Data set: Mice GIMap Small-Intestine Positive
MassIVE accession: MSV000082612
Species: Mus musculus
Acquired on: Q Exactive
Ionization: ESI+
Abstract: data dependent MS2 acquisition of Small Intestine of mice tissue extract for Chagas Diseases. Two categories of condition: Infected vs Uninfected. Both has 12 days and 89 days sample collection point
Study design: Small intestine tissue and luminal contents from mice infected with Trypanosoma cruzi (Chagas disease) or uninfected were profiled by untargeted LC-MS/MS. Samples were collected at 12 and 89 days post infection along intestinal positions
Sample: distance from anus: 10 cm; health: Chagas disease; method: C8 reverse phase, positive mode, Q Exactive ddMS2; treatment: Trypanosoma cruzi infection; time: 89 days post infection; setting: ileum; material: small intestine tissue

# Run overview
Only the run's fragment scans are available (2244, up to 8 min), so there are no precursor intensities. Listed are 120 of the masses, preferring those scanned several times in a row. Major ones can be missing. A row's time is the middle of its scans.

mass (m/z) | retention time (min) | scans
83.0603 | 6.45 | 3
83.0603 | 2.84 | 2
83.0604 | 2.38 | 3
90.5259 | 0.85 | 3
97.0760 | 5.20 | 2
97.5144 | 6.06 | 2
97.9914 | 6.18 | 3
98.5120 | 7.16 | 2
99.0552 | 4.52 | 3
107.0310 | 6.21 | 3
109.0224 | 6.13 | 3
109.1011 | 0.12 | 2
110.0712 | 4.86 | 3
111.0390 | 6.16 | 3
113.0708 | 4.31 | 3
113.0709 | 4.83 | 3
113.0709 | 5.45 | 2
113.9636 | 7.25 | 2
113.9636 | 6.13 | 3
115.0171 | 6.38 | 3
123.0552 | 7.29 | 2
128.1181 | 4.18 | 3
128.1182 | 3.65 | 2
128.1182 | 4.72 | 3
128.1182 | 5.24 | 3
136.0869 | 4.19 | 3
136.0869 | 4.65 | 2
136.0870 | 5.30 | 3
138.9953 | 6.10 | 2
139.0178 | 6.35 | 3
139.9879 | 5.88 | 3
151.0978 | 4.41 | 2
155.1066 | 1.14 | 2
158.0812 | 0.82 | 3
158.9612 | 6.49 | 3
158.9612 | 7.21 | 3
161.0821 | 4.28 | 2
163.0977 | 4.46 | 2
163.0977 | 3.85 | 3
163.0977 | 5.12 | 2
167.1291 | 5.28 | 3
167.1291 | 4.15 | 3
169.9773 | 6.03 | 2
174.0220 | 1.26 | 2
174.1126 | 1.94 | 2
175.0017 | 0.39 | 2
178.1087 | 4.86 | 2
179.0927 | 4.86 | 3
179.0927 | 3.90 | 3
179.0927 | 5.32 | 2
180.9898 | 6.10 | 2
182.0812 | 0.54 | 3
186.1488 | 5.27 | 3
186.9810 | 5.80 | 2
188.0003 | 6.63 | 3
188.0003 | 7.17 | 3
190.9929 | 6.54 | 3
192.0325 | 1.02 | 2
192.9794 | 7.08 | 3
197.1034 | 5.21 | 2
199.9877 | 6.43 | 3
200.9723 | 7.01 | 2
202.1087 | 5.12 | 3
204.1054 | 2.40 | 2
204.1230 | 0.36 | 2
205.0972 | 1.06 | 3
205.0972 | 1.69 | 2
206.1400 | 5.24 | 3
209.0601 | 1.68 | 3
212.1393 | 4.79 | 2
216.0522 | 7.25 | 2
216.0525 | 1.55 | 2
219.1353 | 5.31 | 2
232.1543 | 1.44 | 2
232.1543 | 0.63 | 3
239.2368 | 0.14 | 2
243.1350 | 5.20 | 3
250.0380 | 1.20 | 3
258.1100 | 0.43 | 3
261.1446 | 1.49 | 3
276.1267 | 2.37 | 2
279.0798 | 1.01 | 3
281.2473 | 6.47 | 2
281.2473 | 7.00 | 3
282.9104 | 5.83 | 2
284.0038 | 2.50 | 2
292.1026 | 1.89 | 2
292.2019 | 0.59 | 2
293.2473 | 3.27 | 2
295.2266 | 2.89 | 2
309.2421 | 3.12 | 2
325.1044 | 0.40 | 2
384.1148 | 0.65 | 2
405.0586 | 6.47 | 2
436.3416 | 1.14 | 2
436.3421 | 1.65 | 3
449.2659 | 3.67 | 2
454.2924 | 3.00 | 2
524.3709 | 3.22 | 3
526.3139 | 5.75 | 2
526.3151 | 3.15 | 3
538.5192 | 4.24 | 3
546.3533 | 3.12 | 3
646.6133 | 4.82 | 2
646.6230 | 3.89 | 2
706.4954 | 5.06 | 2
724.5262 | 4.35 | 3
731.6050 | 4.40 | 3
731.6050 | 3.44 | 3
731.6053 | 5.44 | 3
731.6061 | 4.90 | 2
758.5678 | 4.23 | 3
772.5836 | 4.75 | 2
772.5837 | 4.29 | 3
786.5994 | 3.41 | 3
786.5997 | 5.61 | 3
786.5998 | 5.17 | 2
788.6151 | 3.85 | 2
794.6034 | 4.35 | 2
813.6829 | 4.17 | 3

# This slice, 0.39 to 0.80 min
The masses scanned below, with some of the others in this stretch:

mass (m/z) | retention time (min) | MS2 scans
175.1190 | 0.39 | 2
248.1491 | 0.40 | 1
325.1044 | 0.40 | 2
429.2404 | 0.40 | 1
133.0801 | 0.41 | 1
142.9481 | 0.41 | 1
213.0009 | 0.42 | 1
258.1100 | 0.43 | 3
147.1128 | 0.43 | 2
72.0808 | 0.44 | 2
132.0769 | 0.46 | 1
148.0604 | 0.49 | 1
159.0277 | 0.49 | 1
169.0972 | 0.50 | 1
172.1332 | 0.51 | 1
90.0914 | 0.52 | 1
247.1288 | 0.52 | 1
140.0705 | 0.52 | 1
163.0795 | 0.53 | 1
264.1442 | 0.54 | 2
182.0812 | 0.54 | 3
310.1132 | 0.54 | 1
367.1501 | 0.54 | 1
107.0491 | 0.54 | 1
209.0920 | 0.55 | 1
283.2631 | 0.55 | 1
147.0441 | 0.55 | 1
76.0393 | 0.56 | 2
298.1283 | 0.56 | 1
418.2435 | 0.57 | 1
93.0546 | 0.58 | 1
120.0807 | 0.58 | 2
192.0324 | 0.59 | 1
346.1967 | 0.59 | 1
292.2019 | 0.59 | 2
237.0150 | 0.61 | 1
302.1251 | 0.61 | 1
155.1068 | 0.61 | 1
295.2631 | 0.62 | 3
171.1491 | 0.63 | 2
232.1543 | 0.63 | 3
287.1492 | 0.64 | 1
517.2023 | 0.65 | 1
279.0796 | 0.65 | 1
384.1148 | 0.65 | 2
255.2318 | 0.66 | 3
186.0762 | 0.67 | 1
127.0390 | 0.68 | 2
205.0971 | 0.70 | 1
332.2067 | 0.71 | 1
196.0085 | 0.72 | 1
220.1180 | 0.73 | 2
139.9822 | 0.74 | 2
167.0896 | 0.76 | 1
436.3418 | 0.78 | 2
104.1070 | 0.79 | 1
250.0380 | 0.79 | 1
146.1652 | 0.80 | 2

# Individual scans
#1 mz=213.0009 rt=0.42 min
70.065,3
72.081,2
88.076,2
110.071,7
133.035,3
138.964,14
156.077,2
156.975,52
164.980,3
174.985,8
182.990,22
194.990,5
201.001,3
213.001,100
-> Losses from the precursor: H2O to 194.990, CH2O to 182.990. Tentative formulas, best first: C6H6NaO7+, score 0.32. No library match.

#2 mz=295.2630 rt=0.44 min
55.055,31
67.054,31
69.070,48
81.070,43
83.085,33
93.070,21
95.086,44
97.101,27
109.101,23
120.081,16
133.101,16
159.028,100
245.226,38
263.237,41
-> Losses from the precursor: CH4O to 263.237. Small ions: 109.101 C8H13+, 97.101 C7H13+, 95.086 C7H11+, 93.070 C7H9+, 83.085 C6H11+, 81.070 C6H9+, 69.070 C5H9+, 67.054 C5H7+, 55.055 C4H7+. No confident formula. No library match.

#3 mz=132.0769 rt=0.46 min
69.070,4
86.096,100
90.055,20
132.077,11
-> Ion formula C4H10N3O2+; adduct and structure open. Much of the strong signal is not assigned to this ion.

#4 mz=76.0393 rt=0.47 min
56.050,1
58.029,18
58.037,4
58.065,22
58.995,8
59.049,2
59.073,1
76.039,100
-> Ion C2H6NO2+, likely [M+H]+ of C2H5NO2; structure open.

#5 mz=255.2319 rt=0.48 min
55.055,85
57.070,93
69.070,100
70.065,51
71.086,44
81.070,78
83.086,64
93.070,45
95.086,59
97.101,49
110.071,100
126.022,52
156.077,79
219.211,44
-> Losses from the precursor: 2 H2O to 219.211. Small ions: 97.101 C7H13+, 95.086 C7H11+, 83.086 C6H11+, 81.070 C6H9+, 71.086 C5H11+, 69.070 C5H9+, 57.070 C4H9+, 55.055 C4H7+. No confident formula. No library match.

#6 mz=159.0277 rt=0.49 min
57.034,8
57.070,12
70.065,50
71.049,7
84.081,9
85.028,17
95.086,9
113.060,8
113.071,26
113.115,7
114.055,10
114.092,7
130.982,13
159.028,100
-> Losses from the precursor: C2H2O3 to 85.028. Small ions: 85.028 C4H5O2+, 71.049 C4H7O+, 57.034 C3H5O+. No confident formula. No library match.

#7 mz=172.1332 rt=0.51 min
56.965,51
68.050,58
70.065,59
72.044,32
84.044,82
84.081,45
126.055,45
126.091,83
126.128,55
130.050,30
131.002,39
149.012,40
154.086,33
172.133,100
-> Ion C9H18NO2+, likely [M+H]+ of C9H17NO2; structure open. Confidence 0.74.
Assigned peaks:
  172.133: C9H18NO2+ (precursor)
  126.128: C8H16N+
  126.091: C7H12NO+
  84.081: C5H10N+
  84.044: C4H6NO+
  72.044: C3H6NO+
  70.065: C4H8N+
  68.050: C4H6N+

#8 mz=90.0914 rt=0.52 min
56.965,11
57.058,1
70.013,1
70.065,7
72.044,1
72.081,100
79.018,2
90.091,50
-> [M+H]+ of C4H11NO; a weak lead is Dimethylethanolamine, CN(C)CCO or something close to it. Confidence 0.51. Class: Organonitrogen compounds.
Assigned peaks:
  90.091: C4H12NO+ (precursor)
  72.081: C4H10N+
Candidates for C4H11NO [M+H]+, with the chance of each:
  Dimethylethanolamine, CN(C)CCO, p=0.49
  other, p=0.51

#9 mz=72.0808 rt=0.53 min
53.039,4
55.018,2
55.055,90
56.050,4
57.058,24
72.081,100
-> Ion formula C4H10N+; adduct and structure open. Possibly formed in the source. Confidence 1.00.
Assigned peaks:
  72.081: C4H10N+ (precursor)
  56.050: C3H6N+
  55.055: C4H7+

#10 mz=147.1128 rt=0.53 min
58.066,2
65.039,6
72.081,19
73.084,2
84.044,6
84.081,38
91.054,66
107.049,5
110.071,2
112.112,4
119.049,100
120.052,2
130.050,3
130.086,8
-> Ion formula C6H15N2O2+; adduct and structure open. Much of the strong signal is not assigned to this ion.

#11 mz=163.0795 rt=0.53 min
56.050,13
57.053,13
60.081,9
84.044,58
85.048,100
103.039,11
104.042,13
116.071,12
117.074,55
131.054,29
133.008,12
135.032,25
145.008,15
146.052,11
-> Ion formula C6H12NO4+; adduct and structure open. What was isolated is the M+1 isotope of that ion.

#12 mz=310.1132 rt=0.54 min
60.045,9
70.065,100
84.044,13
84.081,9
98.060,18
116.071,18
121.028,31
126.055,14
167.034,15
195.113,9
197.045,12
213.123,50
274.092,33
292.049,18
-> [M+H]+ of C11H19NO9; a weak lead is N-acetylneuraminate, CC(=O)NC1C(O)CC(O)(C(=O)O)OC1C(O)C(O)CO or something close to it. Confidence 0.69.
Assigned peaks:
  274.092: C11H16NO7+
  197.045: C9H9O5+
  167.034: C8H7O4+
  126.055: C6H8NO2+
  121.028: C7H5O2+
  116.071: C5H10NO2+
  98.060: C5H8NO+
  84.081: C5H10N+
  84.044: C4H6NO+
  70.065: C4H8N+
  60.045: C2H6NO+
Candidates for C11H19NO9 [M+H]+, with the chance of each:
  N-acetylneuraminate, CC(=O)NC1C(O)CC(O)(C(=O)O)OC1C(O)C(O)CO, p=0.41
  Aceneuramic acid, CC(=O)NC(C(O)CC(=O)C(=O)O)C(O)C(O)C(O)CO, p=0.28
  CC(=O)NC(C(O)C(O)CO)C1OC(O)(C(=O)O)CC1O, p=0.05
  other, p=0.26

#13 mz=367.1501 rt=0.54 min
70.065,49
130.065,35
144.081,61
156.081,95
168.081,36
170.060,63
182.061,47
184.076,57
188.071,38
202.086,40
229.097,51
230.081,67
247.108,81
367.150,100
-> Possibly a dimer of the ion at 184.076. Tentative formulas, best first: C17H23N2O7+, score 0.91. The first would be C17H22N2O7 as [M+H]+. Assuming C17H23N2O7+: peaks explained: 247.108 C13H15N2O3+, 230.081 C13H12NO3+, 229.097 C13H13N2O2+, 202.086 C12H12NO2+, 188.071 C11H10NO2+, 184.076 C12H10NO+, 182.061 C12H8NO+, 170.060 C11H8NO+, 168.081 C12H10N+, 156.081 C11H10N+, 144.081 C10H10N+, 130.065 C9H8N+, 70.065 C4H8N+. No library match.

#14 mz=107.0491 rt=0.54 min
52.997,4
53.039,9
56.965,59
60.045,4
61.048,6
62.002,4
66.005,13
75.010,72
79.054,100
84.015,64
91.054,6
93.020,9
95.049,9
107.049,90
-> Ion formula C7H7O+; adduct and structure open. Much of the strong signal is not assigned to this ion.

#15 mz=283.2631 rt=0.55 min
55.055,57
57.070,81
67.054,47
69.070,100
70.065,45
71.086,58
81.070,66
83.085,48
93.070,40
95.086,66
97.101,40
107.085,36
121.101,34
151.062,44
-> Small ions: 97.101 C7H13+, 95.086 C7H11+, 83.085 C6H11+, 81.070 C6H9+, 71.086 C5H11+, 70.065 C4H8N+, 69.070 C5H9+, 67.054 C5H7+, 57.070 C4H9+, 55.055 C4H7+. Commonly read as 70.065 (proline immonium), though other structures fit. No confident formula. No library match.

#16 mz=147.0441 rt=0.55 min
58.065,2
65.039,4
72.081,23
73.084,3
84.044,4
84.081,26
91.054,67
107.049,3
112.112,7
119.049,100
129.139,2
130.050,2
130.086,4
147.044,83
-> Losses from the precursor: CO to 119.049. Small ions: 91.054 C7H7+, 84.081 C5H10N+, 72.081 C4H10N+. Commonly read as 91.054 (benzyl or tropylium), 84.081 (lysine or pipecolate immonium), though other structures fit. No confident formula. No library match.

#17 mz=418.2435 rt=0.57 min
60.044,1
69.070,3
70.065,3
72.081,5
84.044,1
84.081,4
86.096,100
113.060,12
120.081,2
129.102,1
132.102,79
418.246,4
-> Ion formula probably C20H36NO8+. Confidence 0.57.
Assigned peaks:
  418.246: C20H36NO8+ (precursor)
  132.102: C6H14NO2+
  113.060: C6H9O2+
  86.096: C5H12N+
  84.081: C5H10N+
  72.081: C4H10N+

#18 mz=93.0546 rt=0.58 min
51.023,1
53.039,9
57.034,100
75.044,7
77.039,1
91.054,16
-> Likely Glycerol, OCC(O)CO (C3H8O3, [M+H]+). Confidence 0.75. Class: Organooxygen compounds.
Assigned peaks:
  75.044: C3H7O2+
  57.034: C3H5O+
Candidates for C3H8O3 [M+H]+, with the chance of each:
  Glycerol, OCC(O)CO, p=0.75
  other, p=0.25

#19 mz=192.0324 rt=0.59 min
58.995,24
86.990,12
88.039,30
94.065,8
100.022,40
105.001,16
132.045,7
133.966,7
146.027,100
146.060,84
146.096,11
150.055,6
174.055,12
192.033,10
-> Ion C6H10NO4S+, likely [M+H]+ of C6H9NO4S; structure open. Confidence 0.84. Class: Carboxylic acids and derivatives.
Assigned peaks:
  192.033: C6H10NO4S+ (precursor)
  146.027: C5H8NO2S+
  105.001: C3H5O2S+
  100.022: C4H6NS+
  94.065: C6H8N+
  88.039: C3H6NO2+
  86.990: C3H3OS+
  58.995: C2H3S+

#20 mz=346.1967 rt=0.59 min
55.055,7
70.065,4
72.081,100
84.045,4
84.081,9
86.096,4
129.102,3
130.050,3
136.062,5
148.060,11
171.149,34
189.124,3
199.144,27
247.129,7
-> [M+H]+ of C15H27N3O6; a weak lead is Val-Val-Glu, CC(C)C(N)C(=O)NC(C(=O)NC(CCC(=O)O)C(=O)O)C(C)C or something close to it. Confidence 0.65. Class: Polypeptides.
Assigned peaks:
  247.129: C10H19N2O5+
  199.144: C10H19N2O2+
  171.149: C9H19N2O+
  148.060: C5H10NO4+
  84.081: C5H10N+
  84.045: C4H6NO+
  72.081: C4H10N+
  55.055: C4H7+

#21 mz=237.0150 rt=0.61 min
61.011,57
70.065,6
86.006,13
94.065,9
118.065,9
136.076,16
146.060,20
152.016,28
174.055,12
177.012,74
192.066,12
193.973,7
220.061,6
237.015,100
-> Ion C10H9N2OS2+, likely [M+H]+ of C10H8N2OS2; structure open. Confidence 0.89. Class: Benzothiazoles.
Assigned peaks:
  237.015: C10H9N2OS2+ (precursor)
  177.012: C8H5N2OS+
  152.016: C7H6NOS+
  146.060: C9H8NO+
  118.065: C8H8N+
  86.006: C3H4NS+
  61.011: C2H5S+
Candidates for C10H8N2OS2 [M+H]+, with the chance of each:
  2-(4,5-dihydro-1,3-thiazol-2-yl)-1,3-benzothiazol-6-ol, Oc1ccc2nc(C3=NCCS3)sc2c1, p=0.30
  2-(4,5-dihydro-1,3-thiazol-2-yl)-1,2-benzothiazol-3-one, O=c1c2ccccc2sn1C1=NCCS1, p=0.16
  2-(4,5-dihydro-1,3-thiazol-2-yl)-1,3-benzothiazol-4-ol, Oc1cccc2sc(C3=NCCS3)nc12, p=0.07
  other, p=0.47

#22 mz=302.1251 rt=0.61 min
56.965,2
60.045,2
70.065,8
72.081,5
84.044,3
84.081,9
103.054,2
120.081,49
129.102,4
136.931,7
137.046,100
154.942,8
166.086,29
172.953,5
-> Tentative formulas, best first: C14H16N5O3+, score 0.66. The first would be C14H15N5O3 as [M+H]+. Assuming C14H16N5O3+: peaks explained: 166.086 C9H12NO2+, 137.046 C5H5N4O+, 120.081 C8H10N+, 84.081 C5H10N+, 72.081 C4H10N+, 70.065 C4H8N+. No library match.

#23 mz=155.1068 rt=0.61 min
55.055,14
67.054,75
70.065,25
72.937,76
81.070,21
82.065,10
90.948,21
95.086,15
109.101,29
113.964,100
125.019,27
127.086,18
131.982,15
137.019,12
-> Losses from the precursor: CH2O2 to 109.101, C2H4O2 to 95.086. Small ions: 127.086 C6H11N2O+, 109.101 C8H13+, 95.086 C7H11+, 82.065 C5H8N+, 81.070 C6H9+, 67.054 C5H7+, 55.055 C4H7+. No confident formula. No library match.

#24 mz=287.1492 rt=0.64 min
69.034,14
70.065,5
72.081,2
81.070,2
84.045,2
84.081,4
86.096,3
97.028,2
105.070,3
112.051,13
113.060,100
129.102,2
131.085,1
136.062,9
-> [M+H]+ of C14H22O6; best candidate, uncertain: C=C(C)C(=O)OCCOCCOCCOC(=O)C(=C)C. Confidence 0.68.
Assigned peaks:
  113.060: C6H9O2+
  69.034: C4H5O+
Candidates for C14H22O6 [M+H]+, with the chance of each:
  C=C(C)C(=O)OCCOCCOCCOC(=O)C(=C)C, p=0.68
  other, p=0.32

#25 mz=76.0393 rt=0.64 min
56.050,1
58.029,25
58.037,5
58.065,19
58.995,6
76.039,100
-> Ion C2H6NO2+, likely [M+H]+ of C2H5NO2; structure open.

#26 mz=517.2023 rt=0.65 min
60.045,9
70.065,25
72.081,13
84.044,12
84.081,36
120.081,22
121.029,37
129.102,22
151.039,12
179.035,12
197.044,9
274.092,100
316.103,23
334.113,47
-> Ion formula probably C21H30N6NaO8+. Another ion of the same compound would help confirm this. Confidence 0.59.
Assigned peaks:
  334.113: C12H17N5NaO5+
  274.092: C11H16NO7+
  151.039: C8H7O3+
  129.102: C6H13N2O+
  121.029: C7H5O2+
  120.081: C8H10N+
  84.081: C5H10N+
  84.044: C4H6NO+
  72.081: C4H10N+
  70.065: C4H8N+
  60.045: C2H6NO+

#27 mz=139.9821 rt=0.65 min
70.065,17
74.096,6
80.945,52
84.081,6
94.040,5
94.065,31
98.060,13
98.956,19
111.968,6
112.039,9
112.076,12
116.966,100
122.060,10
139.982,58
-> Likely inorganic or metal-containing ion. Confidence 0.80.

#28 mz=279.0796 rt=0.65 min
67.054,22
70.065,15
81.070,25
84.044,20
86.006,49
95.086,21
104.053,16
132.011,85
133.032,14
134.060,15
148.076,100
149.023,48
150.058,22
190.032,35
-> Likely O=C(O)C1CSC(Cc2c[nH]c3ccc(O)cc23)N1 (C13H14N2O3S, [M+H]+). Confidence 0.70. Class: Carboxylic acids and derivatives.
Assigned peaks:
  190.032: C10H8NOS+
  149.023: C8H5O3+
  148.076: C9H10NO+ from *Cc1c[nH]c2ccc(O)cc12
  134.060: C8H8NO+ from *c1c[nH]c2ccc(O)cc12
  133.032: C5H9O2S+
  132.011: C4H6NO2S+ from *C1NC(C(=O)O)CS1
  104.053: C4H10NS+
  95.086: C7H11+
  86.006: C3H4NS+
  84.044: C4H6NO+
  81.070: C6H9+
  70.065: C4H8N+
  67.054: C5H7+
Candidates for C13H14N2O3S [M+H]+, with the chance of each:
  O=C(O)C1CSC(Cc2c[nH]c3ccc(O)cc23)N1, p=0.70
  other, p=0.30

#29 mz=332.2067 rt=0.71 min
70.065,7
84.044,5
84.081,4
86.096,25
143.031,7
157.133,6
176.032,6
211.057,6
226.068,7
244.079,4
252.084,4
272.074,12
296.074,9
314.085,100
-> Ion formula probably C16H30NO6+. This scan alone may not settle the call.

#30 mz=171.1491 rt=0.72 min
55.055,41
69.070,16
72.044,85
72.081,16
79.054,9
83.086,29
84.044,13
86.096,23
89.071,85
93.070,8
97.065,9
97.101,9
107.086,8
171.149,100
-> Ion C9H19N2O+, likely [M+H]+ of C9H18N2O; structure open. Confidence 0.81.
Assigned peaks:
  171.149: C9H19N2O+ (precursor)
  107.086: C8H11+
  97.101: C7H13+
  97.065: C6H9O+
  93.070: C7H9+
  89.071: C3H9N2O+
  86.096: C5H12N+
  84.044: C4H6NO+
  83.086: C6H11+
  79.054: C6H7+
  72.081: C4H10N+
  72.044: C3H6NO+
  69.070: C5H9+
  55.055: C4H7+
Candidates for C9H18N2O [M+H]+, with the chance of each:
  3-Cyclohexyl-1,1-dimethylurea, CN(C)C(=O)NC1CCCCC1, p=0.25
  other, p=0.75

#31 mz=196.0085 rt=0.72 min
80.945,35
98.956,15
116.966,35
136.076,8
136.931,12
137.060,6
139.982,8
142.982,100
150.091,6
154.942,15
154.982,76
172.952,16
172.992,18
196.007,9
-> Likely inorganic or metal-containing ion. Confidence 0.80.

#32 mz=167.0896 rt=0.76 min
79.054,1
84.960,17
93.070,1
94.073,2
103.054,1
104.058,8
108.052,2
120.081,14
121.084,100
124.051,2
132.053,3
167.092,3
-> Ion formula probably C9H12NO2+. What was isolated is the M+1 isotope of that ion.

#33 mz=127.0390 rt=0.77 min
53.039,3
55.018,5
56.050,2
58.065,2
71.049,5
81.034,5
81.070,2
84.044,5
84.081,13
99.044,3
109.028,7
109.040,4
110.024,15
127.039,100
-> Losses from the precursor: H2O to 109.028, CO to 99.044, CH2O2 to 81.034, C2H2O3 to 53.039. Small ions: 109.028 C6H5O2+, 99.044 C5H7O2+, 81.034 C5H5O+, 71.049 C4H7O+, 55.018 C3H3O+, 53.039 C4H5+. No confident formula. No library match.

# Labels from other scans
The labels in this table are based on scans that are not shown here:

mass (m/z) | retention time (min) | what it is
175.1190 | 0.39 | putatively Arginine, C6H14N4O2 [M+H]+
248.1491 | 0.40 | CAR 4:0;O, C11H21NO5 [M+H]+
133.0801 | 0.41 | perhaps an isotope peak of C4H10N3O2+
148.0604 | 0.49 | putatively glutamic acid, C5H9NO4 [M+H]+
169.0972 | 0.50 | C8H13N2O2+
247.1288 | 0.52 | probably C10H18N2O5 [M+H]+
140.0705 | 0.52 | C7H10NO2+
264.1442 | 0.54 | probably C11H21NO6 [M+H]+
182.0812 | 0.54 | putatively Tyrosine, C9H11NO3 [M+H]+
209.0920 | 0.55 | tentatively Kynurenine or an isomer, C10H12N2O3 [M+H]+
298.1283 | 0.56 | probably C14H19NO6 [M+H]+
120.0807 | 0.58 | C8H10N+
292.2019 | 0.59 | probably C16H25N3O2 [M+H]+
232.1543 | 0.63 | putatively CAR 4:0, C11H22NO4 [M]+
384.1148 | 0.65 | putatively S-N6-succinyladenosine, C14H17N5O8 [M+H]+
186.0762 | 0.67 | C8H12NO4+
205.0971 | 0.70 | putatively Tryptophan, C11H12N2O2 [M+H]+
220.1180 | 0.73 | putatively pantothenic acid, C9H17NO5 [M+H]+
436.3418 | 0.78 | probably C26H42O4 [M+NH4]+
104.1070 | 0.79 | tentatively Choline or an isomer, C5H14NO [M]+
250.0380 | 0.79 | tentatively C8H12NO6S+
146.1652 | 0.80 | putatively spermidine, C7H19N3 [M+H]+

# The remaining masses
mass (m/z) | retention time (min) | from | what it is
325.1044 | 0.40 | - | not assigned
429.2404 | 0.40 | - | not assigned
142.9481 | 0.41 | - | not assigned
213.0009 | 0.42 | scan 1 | not assigned
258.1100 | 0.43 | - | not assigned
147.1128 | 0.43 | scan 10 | probably C6H15N2O2+ (the spectrum may be mixed)
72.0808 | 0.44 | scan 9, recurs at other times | C4H10N+ (perhaps background, or a peak's tail)
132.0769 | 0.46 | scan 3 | probably C4H10N3O2+ (the spectrum may be mixed)
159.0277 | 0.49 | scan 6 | not assigned
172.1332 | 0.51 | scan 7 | probably C9H17NO2 [M+H]+
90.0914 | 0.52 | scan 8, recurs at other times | tentatively Dimethylethanolamine or an isomer, C4H11NO [M+H]+ (perhaps background, or a peak's tail)
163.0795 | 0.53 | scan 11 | perhaps an isotope peak of C6H12NO4+
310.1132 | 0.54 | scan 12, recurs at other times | tentatively N-acetylneuraminate or an isomer, C11H19NO9 [M+H]+ (perhaps background, or a peak's tail)
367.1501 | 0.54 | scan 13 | not assigned
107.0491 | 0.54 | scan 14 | probably C7H7O+ (the spectrum may be mixed)
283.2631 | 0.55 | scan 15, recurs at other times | not assigned (perhaps background, or a peak's tail)
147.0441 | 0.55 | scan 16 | not assigned
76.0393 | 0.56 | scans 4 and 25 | probably C2H5NO2 [M+H]+
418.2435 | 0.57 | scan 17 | tentatively C20H36NO8+
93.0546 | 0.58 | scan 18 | likely Glycerol, C3H8O3 [M+H]+
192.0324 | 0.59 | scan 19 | probably C6H9NO4S [M+H]+
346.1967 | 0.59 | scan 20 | tentatively Val-Val-Glu or an isomer, C15H27N3O6 [M+H]+
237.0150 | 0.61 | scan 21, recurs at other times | probably C10H8N2OS2 [M+H]+ (perhaps background, or a peak's tail)
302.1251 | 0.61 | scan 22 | not assigned
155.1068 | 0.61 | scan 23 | not assigned
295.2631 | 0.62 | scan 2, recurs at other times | not assigned (perhaps background, or a peak's tail)
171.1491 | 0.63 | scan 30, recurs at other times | probably C9H18N2O [M+H]+ (perhaps background, or a peak's tail)
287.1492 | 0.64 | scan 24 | tentatively C=C(C)C(=O)OCCOCCOCCOC(=O)C(=C)C, C14H22O6 [M+H]+, usually a lab contaminant
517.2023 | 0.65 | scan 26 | tentatively C21H30N6NaO8+
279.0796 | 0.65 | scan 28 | likely O=C(O)C1CSC(Cc2c[nH]c3ccc(O)cc23)N1, C13H14N2O3S [M+H]+
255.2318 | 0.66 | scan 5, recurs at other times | not assigned (perhaps background, or a peak's tail)
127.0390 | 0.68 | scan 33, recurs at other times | not assigned (perhaps background, or a peak's tail)
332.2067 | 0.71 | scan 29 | tentatively C16H30NO6+
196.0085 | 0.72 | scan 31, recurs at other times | probably an inorganic or metal-containing ion (perhaps background, or a peak's tail)
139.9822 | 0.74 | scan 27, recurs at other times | probably an inorganic or metal-containing ion (perhaps background, or a peak's tail)
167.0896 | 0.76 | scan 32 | perhaps an isotope peak of C9H12NO2+